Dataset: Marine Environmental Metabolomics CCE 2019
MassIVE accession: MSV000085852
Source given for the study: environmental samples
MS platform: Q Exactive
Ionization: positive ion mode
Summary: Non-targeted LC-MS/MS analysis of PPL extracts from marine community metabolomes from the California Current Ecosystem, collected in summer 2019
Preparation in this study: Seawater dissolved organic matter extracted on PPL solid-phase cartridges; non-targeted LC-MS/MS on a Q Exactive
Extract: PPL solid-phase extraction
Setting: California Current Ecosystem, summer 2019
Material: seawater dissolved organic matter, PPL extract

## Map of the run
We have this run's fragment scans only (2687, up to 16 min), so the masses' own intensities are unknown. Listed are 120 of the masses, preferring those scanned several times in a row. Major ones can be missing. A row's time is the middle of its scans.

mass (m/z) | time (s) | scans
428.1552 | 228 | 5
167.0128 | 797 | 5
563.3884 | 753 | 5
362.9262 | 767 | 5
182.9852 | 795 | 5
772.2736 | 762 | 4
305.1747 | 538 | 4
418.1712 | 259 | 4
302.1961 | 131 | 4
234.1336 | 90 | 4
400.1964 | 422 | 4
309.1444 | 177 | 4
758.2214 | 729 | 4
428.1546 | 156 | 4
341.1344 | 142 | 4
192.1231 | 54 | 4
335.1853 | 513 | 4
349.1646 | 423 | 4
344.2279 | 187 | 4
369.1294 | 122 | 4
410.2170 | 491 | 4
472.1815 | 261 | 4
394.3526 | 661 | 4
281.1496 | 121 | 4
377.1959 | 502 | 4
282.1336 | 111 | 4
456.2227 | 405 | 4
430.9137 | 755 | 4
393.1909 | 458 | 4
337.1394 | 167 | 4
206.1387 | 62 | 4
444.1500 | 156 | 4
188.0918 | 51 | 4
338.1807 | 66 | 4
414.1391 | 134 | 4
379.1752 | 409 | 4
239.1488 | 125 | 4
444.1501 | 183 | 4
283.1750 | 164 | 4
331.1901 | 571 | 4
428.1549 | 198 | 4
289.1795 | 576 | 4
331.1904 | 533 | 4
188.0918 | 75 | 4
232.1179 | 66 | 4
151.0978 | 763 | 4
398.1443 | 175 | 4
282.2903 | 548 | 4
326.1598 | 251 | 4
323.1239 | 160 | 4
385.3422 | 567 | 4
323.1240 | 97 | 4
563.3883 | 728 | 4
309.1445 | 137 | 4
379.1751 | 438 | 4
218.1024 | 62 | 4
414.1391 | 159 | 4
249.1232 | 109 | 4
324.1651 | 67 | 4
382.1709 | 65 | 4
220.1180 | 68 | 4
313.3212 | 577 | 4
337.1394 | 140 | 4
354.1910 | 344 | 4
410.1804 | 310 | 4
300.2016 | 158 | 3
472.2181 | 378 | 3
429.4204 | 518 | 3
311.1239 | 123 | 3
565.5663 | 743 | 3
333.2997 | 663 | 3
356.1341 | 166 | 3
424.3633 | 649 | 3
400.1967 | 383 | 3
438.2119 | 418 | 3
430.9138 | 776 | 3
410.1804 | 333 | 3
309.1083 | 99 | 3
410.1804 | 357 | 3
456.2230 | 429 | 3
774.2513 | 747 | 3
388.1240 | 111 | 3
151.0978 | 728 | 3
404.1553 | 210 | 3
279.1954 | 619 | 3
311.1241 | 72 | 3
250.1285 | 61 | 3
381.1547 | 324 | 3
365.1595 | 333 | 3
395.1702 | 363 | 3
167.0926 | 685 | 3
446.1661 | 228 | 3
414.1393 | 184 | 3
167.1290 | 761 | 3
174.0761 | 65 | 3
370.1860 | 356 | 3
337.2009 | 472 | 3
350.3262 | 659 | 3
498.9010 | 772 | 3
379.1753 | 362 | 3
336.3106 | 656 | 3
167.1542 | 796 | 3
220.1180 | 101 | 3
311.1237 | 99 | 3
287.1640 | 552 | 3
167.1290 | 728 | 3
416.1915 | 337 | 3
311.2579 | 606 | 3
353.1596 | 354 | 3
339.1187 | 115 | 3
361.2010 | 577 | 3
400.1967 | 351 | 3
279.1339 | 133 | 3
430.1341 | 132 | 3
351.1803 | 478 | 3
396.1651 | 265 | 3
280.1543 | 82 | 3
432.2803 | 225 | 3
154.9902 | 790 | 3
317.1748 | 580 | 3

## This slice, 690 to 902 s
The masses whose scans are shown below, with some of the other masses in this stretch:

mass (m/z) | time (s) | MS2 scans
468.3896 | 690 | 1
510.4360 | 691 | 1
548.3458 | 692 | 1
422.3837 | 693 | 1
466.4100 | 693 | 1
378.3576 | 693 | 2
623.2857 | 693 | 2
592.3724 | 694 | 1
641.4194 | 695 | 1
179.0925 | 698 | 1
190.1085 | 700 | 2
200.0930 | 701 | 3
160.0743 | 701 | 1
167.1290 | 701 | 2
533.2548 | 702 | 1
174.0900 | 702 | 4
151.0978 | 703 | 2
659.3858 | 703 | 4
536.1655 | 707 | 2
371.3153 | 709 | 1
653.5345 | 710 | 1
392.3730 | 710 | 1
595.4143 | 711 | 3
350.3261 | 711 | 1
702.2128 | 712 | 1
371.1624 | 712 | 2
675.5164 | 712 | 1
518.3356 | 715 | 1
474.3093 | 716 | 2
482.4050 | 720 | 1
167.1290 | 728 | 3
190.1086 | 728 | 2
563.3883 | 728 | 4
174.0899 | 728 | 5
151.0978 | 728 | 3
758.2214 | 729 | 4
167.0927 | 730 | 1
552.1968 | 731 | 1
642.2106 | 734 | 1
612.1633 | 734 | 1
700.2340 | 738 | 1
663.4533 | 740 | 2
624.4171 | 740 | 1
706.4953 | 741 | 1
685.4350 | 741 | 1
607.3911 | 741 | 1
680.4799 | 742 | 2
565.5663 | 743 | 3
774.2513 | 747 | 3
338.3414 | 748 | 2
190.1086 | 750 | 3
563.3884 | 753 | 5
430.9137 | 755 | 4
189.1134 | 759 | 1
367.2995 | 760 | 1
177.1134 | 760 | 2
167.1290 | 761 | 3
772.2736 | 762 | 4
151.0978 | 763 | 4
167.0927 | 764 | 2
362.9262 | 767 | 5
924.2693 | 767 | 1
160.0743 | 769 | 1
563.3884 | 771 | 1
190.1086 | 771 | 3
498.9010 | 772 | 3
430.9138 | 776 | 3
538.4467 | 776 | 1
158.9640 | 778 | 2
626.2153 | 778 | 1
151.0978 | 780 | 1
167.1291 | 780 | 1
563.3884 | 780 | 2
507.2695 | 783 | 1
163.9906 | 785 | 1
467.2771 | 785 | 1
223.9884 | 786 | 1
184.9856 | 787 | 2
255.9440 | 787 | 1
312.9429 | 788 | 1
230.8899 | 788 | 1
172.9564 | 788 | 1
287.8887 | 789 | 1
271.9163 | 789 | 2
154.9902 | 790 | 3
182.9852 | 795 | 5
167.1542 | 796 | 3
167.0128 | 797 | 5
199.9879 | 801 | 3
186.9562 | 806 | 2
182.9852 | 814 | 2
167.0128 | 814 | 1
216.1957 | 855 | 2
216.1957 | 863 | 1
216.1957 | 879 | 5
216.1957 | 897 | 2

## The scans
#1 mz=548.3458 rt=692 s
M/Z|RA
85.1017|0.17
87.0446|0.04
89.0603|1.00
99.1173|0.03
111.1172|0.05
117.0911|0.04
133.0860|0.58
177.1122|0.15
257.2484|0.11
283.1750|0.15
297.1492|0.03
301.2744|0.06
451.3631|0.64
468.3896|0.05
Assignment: Fragments: 451.3631 C24H51O7+, 133.0860 C6H13O3+, 89.0603 C4H9O2+. Tentatively CCCCCCCCCCCCOCCOCCOCCOCCOCCOCCOS(=O)(=O)O or a related isomer (C24H50O10S, [M+NH4]+).

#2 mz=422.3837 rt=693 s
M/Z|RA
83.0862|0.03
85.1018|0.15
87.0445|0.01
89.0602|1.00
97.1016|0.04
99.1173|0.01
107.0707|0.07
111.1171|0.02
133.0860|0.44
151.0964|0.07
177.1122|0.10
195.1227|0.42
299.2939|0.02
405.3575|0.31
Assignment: Losses from the precursor: NH3 to 405.3575. Assigned ions: 405.3575 C23H49O5+, 195.1227 C8H19O5+. Tentatively 2-[2-[2-(2-pentadecoxyethoxy)ethoxy]ethoxy]ethanol, CCCCCCCCCCCCCCCOCCOCCOCCOCCO or a related isomer (C23H48O5, [M+NH4]+).

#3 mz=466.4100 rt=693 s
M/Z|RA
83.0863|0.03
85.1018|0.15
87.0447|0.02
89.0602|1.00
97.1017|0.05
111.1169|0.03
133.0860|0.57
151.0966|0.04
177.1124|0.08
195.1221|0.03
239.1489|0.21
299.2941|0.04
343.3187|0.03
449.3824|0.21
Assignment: Assigned product ions: 239.1489 C10H23O6+, 97.1017 C7H13+, 85.1018 C6H13+. Tentatively CCCCCCCCCCCCCCCOCCOCCOCCOCCOCCO or a related isomer (C25H52O6, [M+NH4]+).

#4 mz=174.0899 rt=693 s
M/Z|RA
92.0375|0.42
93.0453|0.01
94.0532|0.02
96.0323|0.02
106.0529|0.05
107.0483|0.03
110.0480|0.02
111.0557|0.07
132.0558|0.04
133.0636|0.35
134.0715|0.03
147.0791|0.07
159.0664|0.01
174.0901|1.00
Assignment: Losses from the precursor: HCN to 147.0791. Fragments with one fitting formula: 134.0715 C7H8N3+, 132.0558 C7H6N3+.

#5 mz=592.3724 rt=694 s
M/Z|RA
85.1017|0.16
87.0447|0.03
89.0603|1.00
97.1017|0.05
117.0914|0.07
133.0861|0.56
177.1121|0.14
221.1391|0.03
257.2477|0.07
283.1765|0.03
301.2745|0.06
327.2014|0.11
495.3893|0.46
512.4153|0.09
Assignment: Assigned ions: 495.3893 C26H55O8+, 327.2014 C14H31O8+, 177.1121 C8H17O4+, 133.0861 C6H13O3+, 89.0603 C4H9O2+, 85.1017 C6H13+. Tentatively CCCCCCCCCCCCOCCOCCOCCOCCOCCOCCOCCOS(=O)(=O)O or a related isomer (C26H54O11S, [M+NH4]+). Class: Organic sulfuric acids and derivatives.

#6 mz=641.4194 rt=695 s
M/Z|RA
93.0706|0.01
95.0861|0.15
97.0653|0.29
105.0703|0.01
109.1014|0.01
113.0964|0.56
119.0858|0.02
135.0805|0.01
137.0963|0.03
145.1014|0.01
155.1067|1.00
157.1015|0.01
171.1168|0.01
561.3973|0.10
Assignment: Assigned product ions: 561.3973 C37H53O4+, 155.1067 C9H15O2+, 113.0964 C7H13O+, 97.0653 C6H9O+, 95.0861 C7H11+. [M+H]+ of C42H56O5; best candidate, uncertain: Crassostreaxanthin A acetate, CC(=O)CC1CC(C)C(C)(CC(=O)C(C)=CC=CC(C)=CC=CC=C(C)C=CC=C(C)C#CC2=C(C)CC(OC(C)=O)CC2(C)C)O1.
Ranked candidates for C42H56O5 [M+H]+:
0.66 Crassostreaxanthin A acetate, CC(=O)CC1CC(C)C(C)(CC(=O)C(C)=CC=CC(C)=CC=CC=C(C)C=CC=C(C)C#CC2=C(C)CC(OC(C)=O)CC2(C)C)O1
0.34 not listed

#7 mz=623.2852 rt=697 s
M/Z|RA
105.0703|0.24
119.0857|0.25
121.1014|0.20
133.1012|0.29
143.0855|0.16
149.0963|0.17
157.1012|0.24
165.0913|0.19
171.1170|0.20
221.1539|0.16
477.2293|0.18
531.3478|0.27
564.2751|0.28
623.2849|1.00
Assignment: Losses from the precursor: C6H10O4 to 477.2293. Assigned ions: 171.1170 C13H15+, 157.1012 C12H13+, 133.1012 C10H13+, 121.1014 C9H13+, 119.0857 C9H11+, 105.0703 C8H9+. Tentative composition C35H43O10+.

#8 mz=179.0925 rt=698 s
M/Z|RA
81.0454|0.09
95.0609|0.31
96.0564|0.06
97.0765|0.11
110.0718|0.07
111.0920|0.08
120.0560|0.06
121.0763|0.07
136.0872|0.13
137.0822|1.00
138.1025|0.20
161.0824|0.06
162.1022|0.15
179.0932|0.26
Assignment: Losses from the precursor: C2H2O to 137.0822, HNCO to 136.0872. Assigned product ions: 137.0822 C6H9N4+, 95.0609 C5H7N2+. C8H11N4O+; most likely C8H10N4O as [M+H]+. No structure assigned.

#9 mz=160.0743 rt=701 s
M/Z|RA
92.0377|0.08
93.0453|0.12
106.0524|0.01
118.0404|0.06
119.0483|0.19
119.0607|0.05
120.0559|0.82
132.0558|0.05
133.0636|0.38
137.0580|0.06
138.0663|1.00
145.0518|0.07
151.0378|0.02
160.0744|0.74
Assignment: Losses from the precursor: HCN to 133.0636. Fragments with one fitting formula: 145.0518 C7H5N4+, 120.0559 C6H6N3+, 119.0607 C7H7N2+, 118.0404 C6H4N3+, 93.0453 C5H5N2+.

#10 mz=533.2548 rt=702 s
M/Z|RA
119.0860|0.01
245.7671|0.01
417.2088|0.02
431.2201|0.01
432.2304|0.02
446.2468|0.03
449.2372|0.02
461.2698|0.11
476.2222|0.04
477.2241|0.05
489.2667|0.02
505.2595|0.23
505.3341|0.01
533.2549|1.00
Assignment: Assigned product ions: 489.2667 C32H33N4O+, 417.2088 C28H25N4+. C33H33N4O3+; most likely C33H32N4O3 as [M+H]+. No structure assigned.

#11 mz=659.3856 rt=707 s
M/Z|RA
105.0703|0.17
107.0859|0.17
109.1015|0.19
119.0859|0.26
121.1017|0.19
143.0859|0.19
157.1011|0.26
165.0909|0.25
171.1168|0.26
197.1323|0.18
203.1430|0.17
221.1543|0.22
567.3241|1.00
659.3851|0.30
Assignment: Fragments with one fitting formula: 171.1168 C13H15+, 143.0859 C11H11+, 121.1017 C9H13+, 119.0859 C9H11+, 109.1015 C8H13+.

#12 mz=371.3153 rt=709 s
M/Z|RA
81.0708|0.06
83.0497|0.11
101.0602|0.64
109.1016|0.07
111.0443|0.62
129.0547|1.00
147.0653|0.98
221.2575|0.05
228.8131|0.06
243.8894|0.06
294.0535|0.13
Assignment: Peaks explained: 147.0653 C6H11O4+, 129.0547 C6H9O3+, 111.0443 C6H7O2+, 109.1016 C8H13+, 101.0602 C5H9O2+, 83.0497 C5H7O+. Likely Di(2-ethylhexyl) adipate, CCCCC(CC)COC(=O)CCCCC(=O)OCC(CC)CCCC (C22H42O4, [M+H]+). Class: Fatty Acyls.
Ranked candidates for C22H42O4 [M+H]+:
0.70 Di(2-ethylhexyl) adipate, CCCCC(CC)COC(=O)CCCCC(=O)OCC(CC)CCCC
0.05 bis(2,2,4-trimethylpentyl) hexanedioate, CC(C)CC(C)(C)COC(=O)CCCCC(=O)OCC(C)(C)CC(C)C
0.04 Dioctyl adipate, CCCCCCCCOC(=O)CCCCC(=O)OCCCCCCCC
0.21 not listed

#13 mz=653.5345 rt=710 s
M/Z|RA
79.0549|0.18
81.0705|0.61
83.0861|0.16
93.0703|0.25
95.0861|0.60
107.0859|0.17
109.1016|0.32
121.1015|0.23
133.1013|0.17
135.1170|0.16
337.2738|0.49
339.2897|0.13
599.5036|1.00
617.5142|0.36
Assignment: Losses from the precursor: 2 H2O to 617.5142, 3 H2O to 599.5036. Fragment formulas: 599.5036 C39H67O4+, 95.0861 C7H11+, 81.0705 C6H9+. Tentative composition C39H73O7+.

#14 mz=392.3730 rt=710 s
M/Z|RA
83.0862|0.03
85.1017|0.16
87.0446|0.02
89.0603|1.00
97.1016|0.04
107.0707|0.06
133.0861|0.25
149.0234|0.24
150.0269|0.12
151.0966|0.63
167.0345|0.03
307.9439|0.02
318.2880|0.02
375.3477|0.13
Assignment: Losses from the precursor: NH3 to 375.3477. Fragment formulas: 375.3477 C22H47O4+, 151.0966 C6H15O4+, 107.0707 C4H11O3+, 85.1017 C6H13+. Likely 2-[2-(2-hexadecoxyethoxy)ethoxy]ethanol, CCCCCCCCCCCCCCCCOCCOCCOCCO or a close isomer (C22H46O4, [M+NH4]+).

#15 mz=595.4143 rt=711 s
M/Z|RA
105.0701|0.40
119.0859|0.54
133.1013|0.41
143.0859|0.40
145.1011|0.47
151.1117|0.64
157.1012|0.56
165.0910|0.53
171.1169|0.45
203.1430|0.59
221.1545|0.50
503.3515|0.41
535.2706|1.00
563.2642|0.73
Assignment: Fragments with one fitting formula: 171.1169 C13H15+, 157.1012 C12H13+, 145.1011 C11H13+, 133.1013 C10H13+, 119.0859 C9H11+.

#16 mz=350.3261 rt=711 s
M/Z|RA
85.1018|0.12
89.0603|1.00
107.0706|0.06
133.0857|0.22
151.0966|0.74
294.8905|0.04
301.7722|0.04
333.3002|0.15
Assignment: Losses from the precursor: NH3 to 333.3002. Assigned ions: 333.3002 C19H41O4+, 151.0966 C6H15O4+. Tentatively 2-[2-(2-tridecoxyethoxy)ethoxy]ethanol, CCCCCCCCCCCCCOCCOCCOCCO or a related isomer (C19H40O4, [M+NH4]+).

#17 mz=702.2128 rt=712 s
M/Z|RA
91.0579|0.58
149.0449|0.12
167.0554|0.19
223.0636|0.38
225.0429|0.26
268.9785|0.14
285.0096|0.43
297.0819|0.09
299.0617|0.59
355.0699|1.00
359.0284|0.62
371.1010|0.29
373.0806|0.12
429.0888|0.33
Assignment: Reads as siloxane background ion.

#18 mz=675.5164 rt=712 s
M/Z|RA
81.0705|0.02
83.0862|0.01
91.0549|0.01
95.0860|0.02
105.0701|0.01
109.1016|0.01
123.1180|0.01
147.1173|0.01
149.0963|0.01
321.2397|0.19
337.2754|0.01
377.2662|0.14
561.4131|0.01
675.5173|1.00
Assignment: Fragments: 377.2662 C21H38NaO4+, 81.0705 C6H9+. Composition C39H72NaO7+; not identified further.

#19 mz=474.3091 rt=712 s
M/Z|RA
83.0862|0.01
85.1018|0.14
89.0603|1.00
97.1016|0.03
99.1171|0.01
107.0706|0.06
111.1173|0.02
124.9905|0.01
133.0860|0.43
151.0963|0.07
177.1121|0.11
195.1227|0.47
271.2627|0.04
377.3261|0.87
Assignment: Assigned product ions: 377.3261 C21H45O5+, 195.1227 C8H19O5+, 133.0860 C6H13O3+, 89.0603 C4H9O2+. Tentatively CCCCCCCCCCCCCOCCOCCOCCOCCOS(=O)(=O)O or a related isomer (C21H44O8S, [M+NH4]+).

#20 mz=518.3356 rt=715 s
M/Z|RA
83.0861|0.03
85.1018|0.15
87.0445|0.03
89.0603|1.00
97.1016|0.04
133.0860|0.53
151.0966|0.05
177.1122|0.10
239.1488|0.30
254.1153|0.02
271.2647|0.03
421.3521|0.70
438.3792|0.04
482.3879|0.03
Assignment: Assigned product ions: 239.1488 C10H23O6+, 133.0860 C6H13O3+, 89.0603 C4H9O2+. Likely CCCCCCCCCCCCCOCCOCCOCCOCCOCCOS(=O)(=O)O or a close isomer (C23H48O9S, [M+NH4]+).

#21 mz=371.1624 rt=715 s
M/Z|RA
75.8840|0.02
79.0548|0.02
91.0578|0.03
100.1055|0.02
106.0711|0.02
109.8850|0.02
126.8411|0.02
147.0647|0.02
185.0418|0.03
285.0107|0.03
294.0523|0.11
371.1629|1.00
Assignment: Reads as siloxane background ion. This scan alone may not settle the call.

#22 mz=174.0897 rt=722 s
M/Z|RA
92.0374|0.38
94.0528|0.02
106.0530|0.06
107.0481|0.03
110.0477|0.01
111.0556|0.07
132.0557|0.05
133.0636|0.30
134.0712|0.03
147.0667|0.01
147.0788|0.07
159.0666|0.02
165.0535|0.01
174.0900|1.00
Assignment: Losses from the precursor: HCN to 147.0788. Fragments with one fitting formula: 134.0712 C7H8N3+, 132.0557 C7H6N3+.

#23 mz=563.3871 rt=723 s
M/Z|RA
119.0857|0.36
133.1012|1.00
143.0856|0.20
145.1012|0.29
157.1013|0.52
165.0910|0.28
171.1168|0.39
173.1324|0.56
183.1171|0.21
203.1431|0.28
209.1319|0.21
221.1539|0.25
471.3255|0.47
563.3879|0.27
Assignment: Fragments: 173.1324 C13H17+, 171.1168 C13H15+, 157.1013 C12H13+, 145.1012 C11H13+, 133.1012 C10H13+, 119.0857 C9H11+. C40H51O2+; most likely C40H50O2 as [M+H]+. No structure assigned. Class: Prenol lipids.

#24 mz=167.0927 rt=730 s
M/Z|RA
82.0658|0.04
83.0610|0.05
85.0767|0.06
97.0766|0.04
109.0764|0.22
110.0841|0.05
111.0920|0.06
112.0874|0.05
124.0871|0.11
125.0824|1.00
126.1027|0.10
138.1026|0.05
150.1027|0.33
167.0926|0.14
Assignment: Losses from the precursor: C2H2O to 125.0824, HNCO to 124.0871. Assigned product ions: 125.0824 C5H9N4+, 124.0871 C6H10N3+, 109.0764 C6H9N2+. C7H11N4O+; most likely C7H10N4O as [M+H]+. No structure assigned.
Ranked candidates for C7H10N4O [M+H]+:
0.09 CC(=O)Nc1nc(C)nc(C)n1 (in silico)
0.05 CC(=O)Nc1nnc(C)c(C)n1 (in silico)
0.04 N-(4-amino-2-methylpyrimidin-5-yl)acetamide, CC(=O)Nc1cnc(C)nc1N
0.82 not listed

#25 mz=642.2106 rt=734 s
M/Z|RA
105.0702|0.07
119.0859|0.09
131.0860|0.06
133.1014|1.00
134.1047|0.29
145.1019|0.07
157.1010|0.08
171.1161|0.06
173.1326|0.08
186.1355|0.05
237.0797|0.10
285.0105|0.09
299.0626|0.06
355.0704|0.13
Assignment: Reads as siloxane background ion. This scan alone may not settle the call.

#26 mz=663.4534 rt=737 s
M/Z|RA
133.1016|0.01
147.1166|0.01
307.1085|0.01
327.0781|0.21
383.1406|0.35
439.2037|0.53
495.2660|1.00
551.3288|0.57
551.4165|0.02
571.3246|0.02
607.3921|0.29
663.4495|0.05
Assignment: Neutral losses: C4H8 (butene) to 607.3921. C42H63O4P, seen as [M+H]+. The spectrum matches Tris(2,4-di-tert-butylphenyl)phosphate, C(C)(C)(C)c1ccc(OP(=O)(Oc2ccc(C(C)(C)C)cc2C(C)(C)C)Oc2ccc(C(C)(C)C)cc2C(C)(C)C)c(C(C)(C)C)c1 (MSI level 2).

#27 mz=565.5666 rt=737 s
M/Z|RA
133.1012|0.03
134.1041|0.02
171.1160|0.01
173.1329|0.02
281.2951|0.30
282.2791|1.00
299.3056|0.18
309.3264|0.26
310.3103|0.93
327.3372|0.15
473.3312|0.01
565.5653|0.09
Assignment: Assigned product ions: 309.3264 C20H41N2+, 282.2791 C18H36NO+, 281.2951 C18H37N2+. Likely N-[2-(hexadecanoylamino)ethyl]octadecanamide, CCCCCCCCCCCCCCCCCC(=O)NCCNC(=O)CCCCCCCCCCCCCCC or a close isomer (C36H72N2O2, [M+H]+). Class: Fatty Acyls.

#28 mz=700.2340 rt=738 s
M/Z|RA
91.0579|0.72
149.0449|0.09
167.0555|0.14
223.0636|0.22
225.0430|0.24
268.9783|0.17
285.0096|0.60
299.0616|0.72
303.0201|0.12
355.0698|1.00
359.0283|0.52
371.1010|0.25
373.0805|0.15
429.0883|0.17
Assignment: Reads as siloxane background ion.

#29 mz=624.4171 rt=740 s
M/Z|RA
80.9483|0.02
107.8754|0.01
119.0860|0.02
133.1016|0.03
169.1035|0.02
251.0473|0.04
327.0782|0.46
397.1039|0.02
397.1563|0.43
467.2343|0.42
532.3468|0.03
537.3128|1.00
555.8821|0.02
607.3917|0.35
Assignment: Losses from the precursor: NH3 to 607.3917. Fragment formulas: 537.3128 C33H46O4P+, 397.1563 C23H26O4P+, 327.0782 C18H16O4P+. C38H59NO4P+; most likely C38H55O4P as [M+NH4]+. No structure assigned.
Ranked candidates for C38H55O4P [M+NH4]+:
0.12 CCC(C)(C)c1ccc(OP(=O)(Oc2ccccc2)Oc2ccc(C(C)(C)CC)cc2C(C)(C)CC)c(C(C)(C)CC)c1 (in silico)
0.03 CCC(C)(C)c1ccc(OP(=O)(Oc2ccc(C(C)(C)CC)cc2)Oc2ccc(C(C)(C)CC)cc2C(C)(C)CC)cc1 (in silico)
0.85 not listed

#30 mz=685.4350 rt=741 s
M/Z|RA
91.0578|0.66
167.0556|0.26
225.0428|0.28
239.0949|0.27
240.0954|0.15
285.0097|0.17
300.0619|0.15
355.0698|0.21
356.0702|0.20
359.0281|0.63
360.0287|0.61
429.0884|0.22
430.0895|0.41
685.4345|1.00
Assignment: Elutes with scan 26, and the two masses fit one molecule, C42H63O4P, as [M+H]+ there and [M+Na]+ here. From this scan alone: Reads as siloxane background ion. This scan alone may not settle the call.

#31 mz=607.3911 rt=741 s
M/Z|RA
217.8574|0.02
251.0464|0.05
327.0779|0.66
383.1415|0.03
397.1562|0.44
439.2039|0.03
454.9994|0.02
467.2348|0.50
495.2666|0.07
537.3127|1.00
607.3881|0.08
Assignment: Elutes with scan 29, and the two masses fit one molecule, C38H55O4P, as [M+NH4]+ there and [M+H]+ here. So this ion is probably C38H56O4P+.

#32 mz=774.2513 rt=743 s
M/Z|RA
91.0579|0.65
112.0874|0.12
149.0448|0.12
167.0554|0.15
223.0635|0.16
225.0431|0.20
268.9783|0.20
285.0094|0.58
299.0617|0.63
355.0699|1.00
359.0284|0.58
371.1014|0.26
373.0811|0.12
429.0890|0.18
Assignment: Fragments with one fitting formula: 149.0448 C5H9O5+, 112.0874 C5H10N3+.

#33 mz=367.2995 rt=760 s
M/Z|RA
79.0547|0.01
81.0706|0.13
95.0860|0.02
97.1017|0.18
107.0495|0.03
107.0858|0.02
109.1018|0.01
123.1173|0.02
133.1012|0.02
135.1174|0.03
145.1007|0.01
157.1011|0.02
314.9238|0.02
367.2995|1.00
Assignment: Assigned product ions: 135.1174 C10H15+, 107.0495 C7H7O+, 97.1017 C7H13+, 81.0706 C6H9+. Composition C26H39O+; not identified further.
Ranked candidates for C26H38O [M+H]+:
0.22 CC(C)C=CC(C)C1CCC2C3C=CC4=CC(=O)CCC4(C)C3CCC12C
0.07 CC(C)C=CC(C)C1CCC2C3C(=O)C=C4C=CCCC4(C)C3CCC12C (in silico)
0.71 not listed

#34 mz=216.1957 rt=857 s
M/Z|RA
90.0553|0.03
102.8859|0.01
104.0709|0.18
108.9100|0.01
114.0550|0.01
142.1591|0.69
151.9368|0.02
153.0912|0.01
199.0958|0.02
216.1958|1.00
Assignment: Assigned product ions: 142.1591 C9H20N+, 104.0709 C4H10NO2+. C12H26NO2+; most likely C12H25NO2 as [M+H]+. No structure assigned.

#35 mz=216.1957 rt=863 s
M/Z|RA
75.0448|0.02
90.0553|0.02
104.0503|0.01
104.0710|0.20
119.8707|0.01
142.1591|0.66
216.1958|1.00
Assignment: Fragments: 142.1591 C9H20N+, 104.0710 C4H10NO2+. Composition C12H26NO2+; not identified further.

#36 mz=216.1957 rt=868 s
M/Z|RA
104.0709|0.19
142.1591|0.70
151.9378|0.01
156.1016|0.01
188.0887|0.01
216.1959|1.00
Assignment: Fragment formulas: 142.1591 C9H20N+, 104.0709 C4H10NO2+. C12H26NO2+; most likely C12H25NO2 as [M+H]+. No structure assigned. Class: Carboxylic acids and derivatives.

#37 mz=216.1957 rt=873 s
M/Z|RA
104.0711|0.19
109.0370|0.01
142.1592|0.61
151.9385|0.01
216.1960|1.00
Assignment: Assigned product ions: 142.1592 C9H20N+, 104.0711 C4H10NO2+. C12H26NO2+; most likely C12H25NO2 as [M+H]+. No structure assigned.

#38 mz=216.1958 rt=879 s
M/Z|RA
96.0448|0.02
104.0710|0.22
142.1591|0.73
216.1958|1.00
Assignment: Fragments: 142.1591 C9H20N+, 104.0710 C4H10NO2+. C12H26NO2+; most likely C12H25NO2 as [M+H]+. No structure assigned. Class: Carboxylic acids and derivatives.
Ranked candidates for C12H25NO2 [M+H]+:
0.15 ethyl 2-(octylamino)acetate, CCCCCCCCNCC(=O)OCC
0.85 not listed

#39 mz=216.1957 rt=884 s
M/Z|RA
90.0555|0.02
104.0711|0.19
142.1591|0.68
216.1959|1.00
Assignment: Fragment formulas: 142.1591 C9H20N+, 104.0711 C4H10NO2+. C12H26NO2+; most likely C12H25NO2 as [M+H]+. No structure assigned.

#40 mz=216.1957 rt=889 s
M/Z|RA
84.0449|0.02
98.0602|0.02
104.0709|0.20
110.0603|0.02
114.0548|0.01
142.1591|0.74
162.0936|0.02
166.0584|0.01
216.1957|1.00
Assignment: Composition C12H26NO2+; not identified further.

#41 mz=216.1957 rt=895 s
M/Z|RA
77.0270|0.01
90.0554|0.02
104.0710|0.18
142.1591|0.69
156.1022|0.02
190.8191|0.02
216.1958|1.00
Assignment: Assigned ions: 142.1591 C9H20N+, 104.0710 C4H10NO2+. C12H26NO2+; most likely C12H25NO2 as [M+H]+. No structure assigned. Class: Carboxylic acids and derivatives.

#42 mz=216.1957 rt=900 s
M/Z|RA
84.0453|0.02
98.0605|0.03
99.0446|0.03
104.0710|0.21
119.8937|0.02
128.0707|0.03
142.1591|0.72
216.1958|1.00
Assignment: Fragment formulas: 142.1591 C9H20N+, 104.0710 C4H10NO2+, 98.0605 C5H8NO+. C12H26NO2+; most likely C12H25NO2 as [M+H]+. No structure assigned.

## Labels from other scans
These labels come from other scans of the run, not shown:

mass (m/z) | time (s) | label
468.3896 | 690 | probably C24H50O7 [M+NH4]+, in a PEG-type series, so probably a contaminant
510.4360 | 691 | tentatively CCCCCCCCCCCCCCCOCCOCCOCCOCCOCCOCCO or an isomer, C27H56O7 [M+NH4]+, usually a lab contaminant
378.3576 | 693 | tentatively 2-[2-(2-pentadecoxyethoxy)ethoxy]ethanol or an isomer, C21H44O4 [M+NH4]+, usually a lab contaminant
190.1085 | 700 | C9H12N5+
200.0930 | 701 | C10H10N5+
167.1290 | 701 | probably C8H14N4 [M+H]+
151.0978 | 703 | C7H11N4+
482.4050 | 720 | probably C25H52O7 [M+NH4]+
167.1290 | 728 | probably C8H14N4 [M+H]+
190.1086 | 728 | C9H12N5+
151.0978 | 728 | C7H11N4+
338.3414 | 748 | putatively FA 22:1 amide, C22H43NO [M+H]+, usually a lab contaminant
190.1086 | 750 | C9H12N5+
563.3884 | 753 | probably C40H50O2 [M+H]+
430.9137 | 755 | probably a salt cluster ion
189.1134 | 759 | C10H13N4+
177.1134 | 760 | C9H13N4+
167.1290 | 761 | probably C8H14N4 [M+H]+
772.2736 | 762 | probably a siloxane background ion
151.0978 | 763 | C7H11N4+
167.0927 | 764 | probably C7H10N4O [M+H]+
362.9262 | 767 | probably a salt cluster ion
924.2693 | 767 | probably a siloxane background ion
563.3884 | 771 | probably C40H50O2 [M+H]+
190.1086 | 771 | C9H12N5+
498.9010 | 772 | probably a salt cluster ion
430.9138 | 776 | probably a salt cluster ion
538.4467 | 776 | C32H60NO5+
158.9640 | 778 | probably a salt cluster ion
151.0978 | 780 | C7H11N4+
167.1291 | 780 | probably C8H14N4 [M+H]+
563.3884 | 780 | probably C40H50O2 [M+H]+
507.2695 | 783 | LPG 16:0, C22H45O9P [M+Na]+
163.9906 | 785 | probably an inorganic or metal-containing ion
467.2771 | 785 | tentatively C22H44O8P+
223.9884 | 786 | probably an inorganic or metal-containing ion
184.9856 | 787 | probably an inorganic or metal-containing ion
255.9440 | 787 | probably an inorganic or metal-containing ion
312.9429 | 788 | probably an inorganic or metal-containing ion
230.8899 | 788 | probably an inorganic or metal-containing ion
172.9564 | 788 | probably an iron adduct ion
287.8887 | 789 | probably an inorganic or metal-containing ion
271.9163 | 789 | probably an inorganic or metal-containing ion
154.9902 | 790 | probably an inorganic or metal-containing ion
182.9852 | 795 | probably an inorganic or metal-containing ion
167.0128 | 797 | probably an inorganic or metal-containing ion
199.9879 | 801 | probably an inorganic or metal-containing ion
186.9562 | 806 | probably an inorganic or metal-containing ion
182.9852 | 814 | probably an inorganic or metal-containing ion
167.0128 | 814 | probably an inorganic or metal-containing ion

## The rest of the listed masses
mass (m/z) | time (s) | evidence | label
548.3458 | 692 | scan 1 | tentatively CCCCCCCCCCCCOCCOCCOCCOCCOCCOCCOS(=O)(=O)O or an isomer, C24H50O10S [M+NH4]+, usually a lab contaminant
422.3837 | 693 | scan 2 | tentatively 2-[2-[2-(2-pentadecoxyethoxy)ethoxy]ethoxy]ethanol or an isomer, C23H48O5 [M+NH4]+, usually a lab contaminant
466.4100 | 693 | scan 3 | tentatively CCCCCCCCCCCCCCCOCCOCCOCCOCCOCCO or an isomer, C25H52O6 [M+NH4]+, usually a lab contaminant
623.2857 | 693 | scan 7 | tentatively C35H43O10+
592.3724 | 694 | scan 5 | tentatively CCCCCCCCCCCCOCCOCCOCCOCCOCCOCCOCCOS(=O)(=O)O or an isomer, C26H54O11S [M+NH4]+, usually a lab contaminant
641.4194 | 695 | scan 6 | tentatively Crassostreaxanthin A acetate, C42H56O5 [M+H]+
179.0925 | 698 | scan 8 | probably C8H10N4O [M+H]+
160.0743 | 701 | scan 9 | not assigned
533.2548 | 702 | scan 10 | probably C33H32N4O3 [M+H]+
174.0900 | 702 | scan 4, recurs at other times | not assigned (perhaps background, or a peak's tail)
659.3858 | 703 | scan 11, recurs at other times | not assigned (perhaps background, or a peak's tail)
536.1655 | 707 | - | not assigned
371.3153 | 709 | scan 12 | likely Di(2-ethylhexyl) adipate, C22H42O4 [M+H]+, usually a lab contaminant
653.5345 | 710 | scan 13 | tentatively C39H73O7+
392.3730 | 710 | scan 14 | likely 2-[2-(2-hexadecoxyethoxy)ethoxy]ethanol or an isomer, C22H46O4 [M+NH4]+, usually a lab contaminant
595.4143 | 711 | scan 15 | not assigned
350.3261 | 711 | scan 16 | tentatively 2-[2-(2-tridecoxyethoxy)ethoxy]ethanol or an isomer, C19H40O4 [M+NH4]+, usually a lab contaminant
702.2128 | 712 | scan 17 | probably a siloxane background ion
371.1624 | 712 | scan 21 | probably a siloxane background ion
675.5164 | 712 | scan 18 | probably C39H72NaO7+
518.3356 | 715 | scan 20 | likely CCCCCCCCCCCCCOCCOCCOCCOCCOCCOS(=O)(=O)O or an isomer, C23H48O9S [M+NH4]+, usually a lab contaminant
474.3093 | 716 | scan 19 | tentatively CCCCCCCCCCCCCOCCOCCOCCOCCOS(=O)(=O)O or an isomer, C21H44O8S [M+NH4]+, usually a lab contaminant
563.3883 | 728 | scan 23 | probably C40H50O2 [M+H]+
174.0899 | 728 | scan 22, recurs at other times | not assigned (perhaps background, or a peak's tail)
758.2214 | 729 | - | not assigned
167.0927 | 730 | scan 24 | probably C7H10N4O [M+H]+
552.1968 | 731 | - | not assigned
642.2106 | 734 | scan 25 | probably a siloxane background ion
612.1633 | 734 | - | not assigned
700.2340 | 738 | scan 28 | probably a siloxane background ion
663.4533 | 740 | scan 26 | putatively Tris(2,4-di-tert-butylphenyl)phosphate, C42H63O4P [M+H]+, usually a lab contaminant
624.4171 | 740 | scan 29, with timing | probably [M+NH4]+ of the molecule that gives 607.3911 (C38H55O4P)
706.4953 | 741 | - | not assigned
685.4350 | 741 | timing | probably [M+Na]+ of the molecule that gives 663.4533 (putatively Tris(2,4-di-tert-butylphenyl)phosphate), usually a lab contaminant
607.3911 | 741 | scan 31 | probably C38H55O4P [M+H]+
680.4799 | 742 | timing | probably [M+NH4]+ of the molecule that gives 663.4533 (putatively Tris(2,4-di-tert-butylphenyl)phosphate), usually a lab contaminant
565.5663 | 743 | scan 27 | likely N-[2-(hexadecanoylamino)ethyl]octadecanamide or an isomer, C36H72N2O2 [M+H]+, usually a lab contaminant
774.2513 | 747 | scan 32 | not assigned
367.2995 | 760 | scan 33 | C26H39O+
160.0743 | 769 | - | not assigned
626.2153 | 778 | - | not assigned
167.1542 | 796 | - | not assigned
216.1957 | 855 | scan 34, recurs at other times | probably C12H25NO2 [M+H]+ (perhaps background, or a peak's tail)
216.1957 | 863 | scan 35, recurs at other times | C12H26NO2+ (perhaps background, or a peak's tail)
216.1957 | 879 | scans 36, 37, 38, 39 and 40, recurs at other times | probably C12H25NO2 [M+H]+ (perhaps background, or a peak's tail)
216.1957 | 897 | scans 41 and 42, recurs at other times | probably C12H25NO2 [M+H]+ (perhaps background, or a peak's tail)

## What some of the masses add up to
- At 740 s, 3 masses probably come from one molecule, putatively Tris(2,4-di-tert-butylphenyl)phosphate (C42H63O4P), usually a lab contaminant: 663.4533 [M+H]+, 685.4350 [M+Na]+ and 680.4799 [M+NH4]+.
- At 741 s, 2 masses probably come from one molecule, C38H55O4P: 607.3911 [M+H]+ and 624.4171 [M+NH4]+.